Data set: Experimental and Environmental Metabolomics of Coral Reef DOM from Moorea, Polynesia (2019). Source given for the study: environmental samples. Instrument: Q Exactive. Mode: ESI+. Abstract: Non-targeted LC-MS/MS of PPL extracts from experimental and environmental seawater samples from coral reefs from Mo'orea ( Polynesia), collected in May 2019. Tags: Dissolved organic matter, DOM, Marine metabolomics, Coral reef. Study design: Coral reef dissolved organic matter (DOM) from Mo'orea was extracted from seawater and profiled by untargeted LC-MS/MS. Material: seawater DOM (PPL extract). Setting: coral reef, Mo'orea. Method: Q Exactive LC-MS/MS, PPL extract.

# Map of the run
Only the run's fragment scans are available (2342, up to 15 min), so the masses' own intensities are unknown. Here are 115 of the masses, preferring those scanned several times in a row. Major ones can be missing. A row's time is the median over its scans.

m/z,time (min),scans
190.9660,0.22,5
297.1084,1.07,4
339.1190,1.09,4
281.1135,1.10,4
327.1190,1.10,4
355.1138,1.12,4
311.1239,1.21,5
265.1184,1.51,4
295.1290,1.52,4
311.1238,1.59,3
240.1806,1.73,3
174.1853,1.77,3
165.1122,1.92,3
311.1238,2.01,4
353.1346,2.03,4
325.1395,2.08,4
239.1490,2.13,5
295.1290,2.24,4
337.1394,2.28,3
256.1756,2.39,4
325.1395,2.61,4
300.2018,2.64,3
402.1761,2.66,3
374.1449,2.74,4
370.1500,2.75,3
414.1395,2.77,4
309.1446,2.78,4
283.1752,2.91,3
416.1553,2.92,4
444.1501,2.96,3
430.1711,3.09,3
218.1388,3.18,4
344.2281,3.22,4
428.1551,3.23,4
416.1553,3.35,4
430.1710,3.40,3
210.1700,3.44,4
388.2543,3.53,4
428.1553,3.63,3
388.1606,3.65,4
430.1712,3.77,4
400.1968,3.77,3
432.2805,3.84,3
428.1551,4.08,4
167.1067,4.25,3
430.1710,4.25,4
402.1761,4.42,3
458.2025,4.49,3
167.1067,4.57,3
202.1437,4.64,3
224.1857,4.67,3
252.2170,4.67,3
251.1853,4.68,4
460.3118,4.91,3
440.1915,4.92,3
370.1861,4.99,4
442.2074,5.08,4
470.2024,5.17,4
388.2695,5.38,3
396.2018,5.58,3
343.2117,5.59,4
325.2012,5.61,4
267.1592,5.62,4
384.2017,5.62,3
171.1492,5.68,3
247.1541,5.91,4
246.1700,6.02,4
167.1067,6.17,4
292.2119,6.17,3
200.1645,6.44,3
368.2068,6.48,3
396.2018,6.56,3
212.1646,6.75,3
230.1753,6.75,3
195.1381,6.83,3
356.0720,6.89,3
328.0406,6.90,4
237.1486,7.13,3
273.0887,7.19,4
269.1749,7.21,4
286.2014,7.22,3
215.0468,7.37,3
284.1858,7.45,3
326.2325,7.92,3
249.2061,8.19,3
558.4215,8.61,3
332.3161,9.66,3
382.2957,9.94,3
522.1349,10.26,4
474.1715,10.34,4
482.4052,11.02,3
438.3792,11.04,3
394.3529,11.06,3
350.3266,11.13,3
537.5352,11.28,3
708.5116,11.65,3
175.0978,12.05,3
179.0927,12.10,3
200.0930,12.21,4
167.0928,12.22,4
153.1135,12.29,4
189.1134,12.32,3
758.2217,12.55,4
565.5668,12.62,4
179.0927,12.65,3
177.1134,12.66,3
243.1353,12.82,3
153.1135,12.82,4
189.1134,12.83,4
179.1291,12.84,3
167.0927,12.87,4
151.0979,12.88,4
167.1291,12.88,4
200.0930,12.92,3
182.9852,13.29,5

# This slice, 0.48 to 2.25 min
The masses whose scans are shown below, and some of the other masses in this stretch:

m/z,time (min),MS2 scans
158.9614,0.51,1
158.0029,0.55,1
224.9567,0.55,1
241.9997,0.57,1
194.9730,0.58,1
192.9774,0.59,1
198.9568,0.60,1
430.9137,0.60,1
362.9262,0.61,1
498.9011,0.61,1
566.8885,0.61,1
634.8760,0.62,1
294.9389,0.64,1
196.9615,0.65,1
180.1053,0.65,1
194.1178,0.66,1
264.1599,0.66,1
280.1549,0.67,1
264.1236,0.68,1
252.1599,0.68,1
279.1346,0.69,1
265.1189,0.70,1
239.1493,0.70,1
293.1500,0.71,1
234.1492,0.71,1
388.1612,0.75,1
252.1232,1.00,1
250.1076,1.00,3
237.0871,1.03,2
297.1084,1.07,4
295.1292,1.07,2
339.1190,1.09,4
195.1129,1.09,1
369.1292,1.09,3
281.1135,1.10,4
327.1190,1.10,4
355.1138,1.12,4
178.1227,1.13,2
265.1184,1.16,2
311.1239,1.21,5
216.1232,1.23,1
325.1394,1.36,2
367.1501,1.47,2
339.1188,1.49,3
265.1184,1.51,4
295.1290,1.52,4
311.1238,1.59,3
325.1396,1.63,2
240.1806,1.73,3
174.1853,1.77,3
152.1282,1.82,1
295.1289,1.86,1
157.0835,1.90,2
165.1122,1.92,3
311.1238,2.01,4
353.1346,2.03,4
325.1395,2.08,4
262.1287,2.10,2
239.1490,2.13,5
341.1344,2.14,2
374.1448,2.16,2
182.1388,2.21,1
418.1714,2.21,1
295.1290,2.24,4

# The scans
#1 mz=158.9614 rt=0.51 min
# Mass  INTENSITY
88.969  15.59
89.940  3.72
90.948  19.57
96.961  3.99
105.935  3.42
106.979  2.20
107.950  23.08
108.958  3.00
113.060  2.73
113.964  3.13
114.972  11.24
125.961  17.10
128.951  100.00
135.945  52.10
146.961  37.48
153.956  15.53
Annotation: Reads as salt cluster ion.

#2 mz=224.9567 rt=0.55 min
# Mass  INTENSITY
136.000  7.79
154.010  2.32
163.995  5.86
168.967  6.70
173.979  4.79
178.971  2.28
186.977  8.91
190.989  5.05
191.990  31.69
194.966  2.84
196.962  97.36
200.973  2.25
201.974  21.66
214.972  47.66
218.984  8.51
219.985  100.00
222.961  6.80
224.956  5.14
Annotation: Reads as inorganic or metal-containing ion.

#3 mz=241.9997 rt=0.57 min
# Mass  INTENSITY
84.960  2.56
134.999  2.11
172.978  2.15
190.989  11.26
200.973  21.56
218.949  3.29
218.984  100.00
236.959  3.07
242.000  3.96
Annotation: Reads as inorganic or metal-containing ion.

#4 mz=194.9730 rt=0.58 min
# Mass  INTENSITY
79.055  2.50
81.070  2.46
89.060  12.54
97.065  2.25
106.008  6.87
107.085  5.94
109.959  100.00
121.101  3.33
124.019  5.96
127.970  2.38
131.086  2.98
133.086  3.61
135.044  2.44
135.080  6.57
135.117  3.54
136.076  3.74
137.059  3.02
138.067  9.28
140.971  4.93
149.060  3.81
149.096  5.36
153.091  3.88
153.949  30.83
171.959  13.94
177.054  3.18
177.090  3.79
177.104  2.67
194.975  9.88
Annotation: Reads as inorganic or metal-containing ion. This scan alone may not settle the call.

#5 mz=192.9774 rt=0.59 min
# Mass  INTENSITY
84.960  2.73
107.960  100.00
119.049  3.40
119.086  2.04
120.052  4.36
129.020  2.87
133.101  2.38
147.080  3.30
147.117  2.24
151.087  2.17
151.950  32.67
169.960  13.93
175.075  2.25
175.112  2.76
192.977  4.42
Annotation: Likely calcium adduct ion: CaC3H4N3O3Na+. This scan alone may not settle the call.

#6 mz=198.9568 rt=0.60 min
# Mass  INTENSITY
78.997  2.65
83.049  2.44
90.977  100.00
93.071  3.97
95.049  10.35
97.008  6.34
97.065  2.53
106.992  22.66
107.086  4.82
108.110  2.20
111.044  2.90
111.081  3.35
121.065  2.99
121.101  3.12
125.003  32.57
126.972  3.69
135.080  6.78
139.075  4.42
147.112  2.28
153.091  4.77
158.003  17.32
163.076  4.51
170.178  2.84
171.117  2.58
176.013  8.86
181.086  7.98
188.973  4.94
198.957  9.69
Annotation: Reads as inorganic or metal-containing ion. This scan alone may not settle the call.

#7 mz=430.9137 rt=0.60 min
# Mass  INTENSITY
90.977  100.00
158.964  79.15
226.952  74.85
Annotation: Reads as salt cluster ion.

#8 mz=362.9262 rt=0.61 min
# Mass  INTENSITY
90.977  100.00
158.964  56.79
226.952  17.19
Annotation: Reads as salt cluster ion.

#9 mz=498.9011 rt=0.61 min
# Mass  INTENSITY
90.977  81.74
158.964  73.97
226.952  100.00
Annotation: Reads as salt cluster ion.

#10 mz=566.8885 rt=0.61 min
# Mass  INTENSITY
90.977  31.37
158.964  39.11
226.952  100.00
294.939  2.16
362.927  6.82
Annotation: Reads as salt cluster ion.

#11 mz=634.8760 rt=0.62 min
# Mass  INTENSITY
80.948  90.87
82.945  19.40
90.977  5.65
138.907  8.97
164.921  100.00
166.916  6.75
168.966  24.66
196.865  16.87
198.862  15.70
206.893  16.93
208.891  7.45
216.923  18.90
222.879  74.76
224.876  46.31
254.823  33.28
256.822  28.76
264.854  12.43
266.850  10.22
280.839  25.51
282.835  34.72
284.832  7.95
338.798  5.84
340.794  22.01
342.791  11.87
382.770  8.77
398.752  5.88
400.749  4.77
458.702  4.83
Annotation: Reads as salt cluster ion.

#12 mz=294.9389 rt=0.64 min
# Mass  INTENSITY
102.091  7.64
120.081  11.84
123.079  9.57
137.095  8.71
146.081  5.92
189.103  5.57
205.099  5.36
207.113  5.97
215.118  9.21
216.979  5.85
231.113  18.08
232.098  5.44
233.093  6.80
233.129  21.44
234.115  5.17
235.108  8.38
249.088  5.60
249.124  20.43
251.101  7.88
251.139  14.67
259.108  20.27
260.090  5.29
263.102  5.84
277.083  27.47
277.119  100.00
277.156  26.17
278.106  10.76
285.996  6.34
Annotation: Reads as salt cluster ion. This scan alone may not settle the call.

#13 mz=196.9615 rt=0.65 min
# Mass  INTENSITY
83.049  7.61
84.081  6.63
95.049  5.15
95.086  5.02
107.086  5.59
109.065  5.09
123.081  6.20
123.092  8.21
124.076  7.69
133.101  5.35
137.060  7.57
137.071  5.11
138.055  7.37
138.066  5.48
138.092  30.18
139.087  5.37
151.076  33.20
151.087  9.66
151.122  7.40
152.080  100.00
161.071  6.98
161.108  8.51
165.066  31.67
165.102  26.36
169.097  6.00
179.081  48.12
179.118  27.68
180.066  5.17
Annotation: Reads as inorganic or metal-containing ion. This scan alone may not settle the call.

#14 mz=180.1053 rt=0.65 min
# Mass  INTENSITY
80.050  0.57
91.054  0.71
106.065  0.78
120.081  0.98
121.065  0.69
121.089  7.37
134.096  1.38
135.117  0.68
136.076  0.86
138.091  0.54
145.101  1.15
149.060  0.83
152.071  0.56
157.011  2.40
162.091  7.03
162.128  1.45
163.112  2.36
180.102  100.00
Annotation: No confident match or formula.

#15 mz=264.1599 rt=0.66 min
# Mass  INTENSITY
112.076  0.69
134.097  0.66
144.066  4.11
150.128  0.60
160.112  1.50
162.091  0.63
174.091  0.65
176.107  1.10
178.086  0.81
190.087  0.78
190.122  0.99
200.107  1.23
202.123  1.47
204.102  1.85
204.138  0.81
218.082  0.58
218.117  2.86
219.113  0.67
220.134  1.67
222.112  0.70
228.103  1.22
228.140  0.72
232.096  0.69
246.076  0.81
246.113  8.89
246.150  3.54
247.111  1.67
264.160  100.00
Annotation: The ion is C15H22NO3+.
Peaks: 112.076 C6H10NO+ | 134.097 C9H12N+ | 144.066 C6H10NO3+ | 150.128 C10H16N+ | 160.112 C11H14N+ | 162.091 C10H12NO+ | 174.091 C11H12NO+ | 176.107 C11H14NO+ | 178.086 C10H12NO2+ | 190.087 C11H12NO2+ | 190.122 C12H16NO+ | 200.107 C13H14NO+ | 202.123 C13H16NO+ | 204.102 C12H14NO2+ | 204.138 C13H18NO+ | 218.117 C13H16NO2+ | 220.134 C13H18NO2+ | 246.150 C15H20NO2+ | 264.160 precursor

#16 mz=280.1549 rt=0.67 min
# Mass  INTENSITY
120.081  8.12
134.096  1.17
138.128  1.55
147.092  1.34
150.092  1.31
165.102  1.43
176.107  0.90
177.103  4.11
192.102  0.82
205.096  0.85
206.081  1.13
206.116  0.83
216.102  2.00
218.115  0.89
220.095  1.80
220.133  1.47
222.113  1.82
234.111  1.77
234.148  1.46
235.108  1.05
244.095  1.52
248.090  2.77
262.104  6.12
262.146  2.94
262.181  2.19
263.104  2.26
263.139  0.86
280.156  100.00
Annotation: Tentative composition C15H22NO4+.

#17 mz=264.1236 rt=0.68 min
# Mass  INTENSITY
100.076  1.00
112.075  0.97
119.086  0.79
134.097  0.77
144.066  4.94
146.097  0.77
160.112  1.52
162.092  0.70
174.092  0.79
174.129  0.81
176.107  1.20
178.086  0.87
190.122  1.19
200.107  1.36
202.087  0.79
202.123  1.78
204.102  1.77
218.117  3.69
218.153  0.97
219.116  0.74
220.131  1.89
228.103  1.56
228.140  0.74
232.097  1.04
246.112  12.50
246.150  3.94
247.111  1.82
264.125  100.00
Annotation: Precursor loses H2O to 246.112, 2 H2O to 228.103, CH2O2 to 218.117, C2H4O2 to 204.102. By mass alone: 160.112 C11H14N+, 144.066 C6H10NO3+, 119.086 C9H11+, 112.075 C6H10NO+, 100.076 C5H10NO+.

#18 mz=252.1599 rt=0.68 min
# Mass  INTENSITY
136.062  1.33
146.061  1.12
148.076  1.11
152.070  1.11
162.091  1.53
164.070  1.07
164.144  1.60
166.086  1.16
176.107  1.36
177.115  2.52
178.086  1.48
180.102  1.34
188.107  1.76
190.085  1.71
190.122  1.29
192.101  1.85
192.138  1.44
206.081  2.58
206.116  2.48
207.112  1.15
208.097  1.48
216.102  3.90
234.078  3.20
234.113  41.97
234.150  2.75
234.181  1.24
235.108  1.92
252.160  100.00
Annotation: Tentative composition C14H22NO3+.

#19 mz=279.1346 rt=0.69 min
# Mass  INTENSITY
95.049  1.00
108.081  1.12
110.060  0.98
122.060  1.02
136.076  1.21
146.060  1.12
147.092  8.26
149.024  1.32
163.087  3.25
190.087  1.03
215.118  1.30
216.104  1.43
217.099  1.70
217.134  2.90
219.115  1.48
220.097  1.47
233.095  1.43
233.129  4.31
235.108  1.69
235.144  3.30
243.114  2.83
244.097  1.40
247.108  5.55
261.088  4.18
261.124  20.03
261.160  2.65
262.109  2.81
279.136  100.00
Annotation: C14H19N2O4+; most likely C14H18N2O4 as [M+H]+. No structure assigned.
Peaks: 95.049 C6H7O+ | 108.081 C7H10N+ | 110.060 C6H8NO+ | 122.060 C7H8NO+ | 136.076 C8H10NO+ | 146.060 C9H8NO+ | 147.092 C9H11N2+ | 149.024 C8H5O3+ | 163.087 C9H11N2O+ | 190.087 C11H12NO2+ | 215.118 C13H15N2O+ | 217.134 C13H17N2O+ | 220.097 C12H14NO3+ | 233.129 C13H17N2O2+ | 235.108 C12H15N2O3+ | 235.144 C13H19N2O2+ | 244.097 C14H14NO3+ | 247.108 C13H15N2O3+ | 261.124 C14H17N2O3+ | 279.136 precursor

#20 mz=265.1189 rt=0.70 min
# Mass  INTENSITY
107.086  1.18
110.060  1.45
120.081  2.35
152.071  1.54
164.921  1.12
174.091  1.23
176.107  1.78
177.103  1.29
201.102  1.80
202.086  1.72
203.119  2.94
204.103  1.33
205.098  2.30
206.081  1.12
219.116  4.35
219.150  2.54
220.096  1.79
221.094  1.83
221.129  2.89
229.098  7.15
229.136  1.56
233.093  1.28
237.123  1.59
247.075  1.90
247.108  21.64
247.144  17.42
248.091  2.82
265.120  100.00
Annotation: Tentative composition C13H17N2O4+.
Peaks: 107.086 C8H11+ | 110.060 C6H8NO+ | 120.081 C8H10N+ | 152.071 C8H10NO2+ | 174.091 C11H12NO+ | 176.107 C11H14NO+ | 177.103 C10H13N2O+ | 201.102 C12H13N2O+ | 202.086 C12H12NO2+ | 203.119 C12H15N2O+ | 204.103 C12H14NO2+ | 205.098 C11H13N2O2+ | 206.081 C11H12NO3+ | 221.129 C12H17N2O2+ | 229.098 C13H13N2O2+ | 233.093 C12H13N2O3+ | 237.123 C12H17N2O3+ | 247.108 C13H15N2O3+ | 248.091 C13H14NO4+ | 265.120 precursor

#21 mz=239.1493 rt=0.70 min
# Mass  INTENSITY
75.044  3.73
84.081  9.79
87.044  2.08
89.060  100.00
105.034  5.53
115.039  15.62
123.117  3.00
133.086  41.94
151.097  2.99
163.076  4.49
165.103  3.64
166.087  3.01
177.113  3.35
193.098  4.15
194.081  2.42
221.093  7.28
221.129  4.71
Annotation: [M+H]+ of C10H22O6, probably pentaethylene glycol, OCCOCCOCCOCCOCCO.
Structure candidates for C10H22O6 [M+H]+, most likely first: 0.84 pentaethylene glycol, OCCOCCOCCOCCOCCO | 0.16 not listed
Peaks: 89.060 C4H9O2+ (*CCOCCO) | 105.034 C7H5O+ | 115.039 C5H7O3+ | 133.086 C6H13O3+ (*CCOCCOCCO)

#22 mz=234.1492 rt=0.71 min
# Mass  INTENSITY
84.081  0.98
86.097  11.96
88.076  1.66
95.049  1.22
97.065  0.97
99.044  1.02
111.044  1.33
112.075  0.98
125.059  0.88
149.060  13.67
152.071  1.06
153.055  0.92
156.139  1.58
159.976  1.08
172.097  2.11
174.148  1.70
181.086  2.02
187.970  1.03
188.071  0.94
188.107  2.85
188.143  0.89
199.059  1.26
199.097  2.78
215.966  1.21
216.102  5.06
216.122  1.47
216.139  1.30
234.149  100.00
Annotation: Tentative composition C14H20NO2+. This scan alone may not settle the call.
Peaks: 84.081 C5H10N+ | 86.097 C5H12N+ | 88.076 C4H10NO+ | 95.049 C6H7O+ | 97.065 C6H9O+ | 99.044 C5H7O2+ | 111.044 C6H7O2+ | 112.075 C6H10NO+ | 125.059 C7H9O2+ | 149.060 C9H9O2+ | 152.071 C8H10NO2+ | 188.107 C12H14NO+ | 188.143 C13H18N+ | 216.139 C14H18NO+ | 234.149 precursor

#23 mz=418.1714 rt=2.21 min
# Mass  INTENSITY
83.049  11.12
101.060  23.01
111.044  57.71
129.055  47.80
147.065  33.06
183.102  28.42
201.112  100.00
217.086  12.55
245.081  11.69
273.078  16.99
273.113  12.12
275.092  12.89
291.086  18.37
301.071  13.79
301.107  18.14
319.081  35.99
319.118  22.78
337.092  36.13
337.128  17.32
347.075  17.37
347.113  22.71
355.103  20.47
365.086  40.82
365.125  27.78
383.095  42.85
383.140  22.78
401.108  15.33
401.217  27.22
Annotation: Tentative composition C18H28NO10+.
Peaks: 83.049 C5H7O+ | 101.060 C5H9O2+ | 111.044 C6H7O2+ | 129.055 C6H9O3+ | 147.065 C6H11O4+ | 183.102 C10H15O3+ | 201.112 C10H17O4+ | 217.086 C13H13O3+ | 273.113 C16H17O4+ | 275.092 C15H15O5+ | 291.086 C15H15O6+ | 301.071 C16H13O6+ | 301.107 C17H17O5+ | 319.081 C16H15O7+ | 319.118 C17H19O6+ | 337.092 C16H17O8+ | 337.128 C17H21O7+ | 347.113 C18H19O7+ | 355.103 C16H19O9+

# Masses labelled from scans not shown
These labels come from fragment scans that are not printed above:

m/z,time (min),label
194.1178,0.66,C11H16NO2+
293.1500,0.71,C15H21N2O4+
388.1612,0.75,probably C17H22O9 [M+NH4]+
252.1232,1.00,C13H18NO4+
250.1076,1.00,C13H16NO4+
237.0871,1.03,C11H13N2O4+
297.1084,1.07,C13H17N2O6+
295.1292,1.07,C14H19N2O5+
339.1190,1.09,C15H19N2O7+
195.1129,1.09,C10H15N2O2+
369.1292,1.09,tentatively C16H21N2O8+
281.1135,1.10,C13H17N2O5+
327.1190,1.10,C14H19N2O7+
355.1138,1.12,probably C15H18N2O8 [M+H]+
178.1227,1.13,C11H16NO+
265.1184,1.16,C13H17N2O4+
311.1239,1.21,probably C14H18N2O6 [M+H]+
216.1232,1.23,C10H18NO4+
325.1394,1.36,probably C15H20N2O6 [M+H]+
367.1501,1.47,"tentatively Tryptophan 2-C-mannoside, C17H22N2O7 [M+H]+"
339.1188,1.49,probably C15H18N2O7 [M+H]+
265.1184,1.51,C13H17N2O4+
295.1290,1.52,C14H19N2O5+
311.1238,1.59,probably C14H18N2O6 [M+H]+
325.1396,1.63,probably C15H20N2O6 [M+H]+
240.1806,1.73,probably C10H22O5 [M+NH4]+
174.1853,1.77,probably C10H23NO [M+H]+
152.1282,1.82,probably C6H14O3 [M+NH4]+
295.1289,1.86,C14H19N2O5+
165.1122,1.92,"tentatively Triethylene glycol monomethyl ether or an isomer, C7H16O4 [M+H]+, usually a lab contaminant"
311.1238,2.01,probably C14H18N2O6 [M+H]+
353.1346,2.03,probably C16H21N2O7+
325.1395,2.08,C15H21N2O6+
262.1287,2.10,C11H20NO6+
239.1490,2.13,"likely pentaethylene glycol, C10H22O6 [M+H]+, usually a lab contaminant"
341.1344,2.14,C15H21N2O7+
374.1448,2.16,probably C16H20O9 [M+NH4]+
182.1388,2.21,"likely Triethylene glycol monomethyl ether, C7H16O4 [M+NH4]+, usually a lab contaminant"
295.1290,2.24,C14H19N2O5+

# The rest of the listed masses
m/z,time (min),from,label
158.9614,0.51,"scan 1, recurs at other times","probably a salt cluster ion (perhaps background, or a peak's tail)"
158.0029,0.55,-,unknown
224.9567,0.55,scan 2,probably an inorganic or metal-containing ion
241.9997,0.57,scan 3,probably an inorganic or metal-containing ion
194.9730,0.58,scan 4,probably an inorganic or metal-containing ion
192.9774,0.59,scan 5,probably a calcium adduct ion
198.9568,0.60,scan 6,probably an inorganic or metal-containing ion
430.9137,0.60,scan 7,probably a salt cluster ion
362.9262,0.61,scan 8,probably a salt cluster ion
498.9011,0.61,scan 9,probably a salt cluster ion
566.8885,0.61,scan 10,probably a salt cluster ion
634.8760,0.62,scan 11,probably a salt cluster ion
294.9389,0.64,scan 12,probably a salt cluster ion
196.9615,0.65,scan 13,probably an inorganic or metal-containing ion
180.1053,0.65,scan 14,unknown
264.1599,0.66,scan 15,C15H22NO3+
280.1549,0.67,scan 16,tentatively C15H22NO4+
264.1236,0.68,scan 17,unknown
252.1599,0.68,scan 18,tentatively C14H22NO3+
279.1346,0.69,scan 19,probably C14H18N2O4 [M+H]+
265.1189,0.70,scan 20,tentatively C13H17N2O4+
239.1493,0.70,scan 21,"likely pentaethylene glycol, C10H22O6 [M+H]+, usually a lab contaminant"
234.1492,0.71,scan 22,tentatively C14H20NO2+
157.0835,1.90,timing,probably [M+Na]+ of the molecule that gives 152.1282 (C6H14O3)
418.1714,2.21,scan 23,tentatively C18H28NO10+

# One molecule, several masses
- At 1.82 min, 2 masses probably come from one molecule, C6H14O3: 152.1282 [M+NH4]+ and 157.0835 [M+Na]+.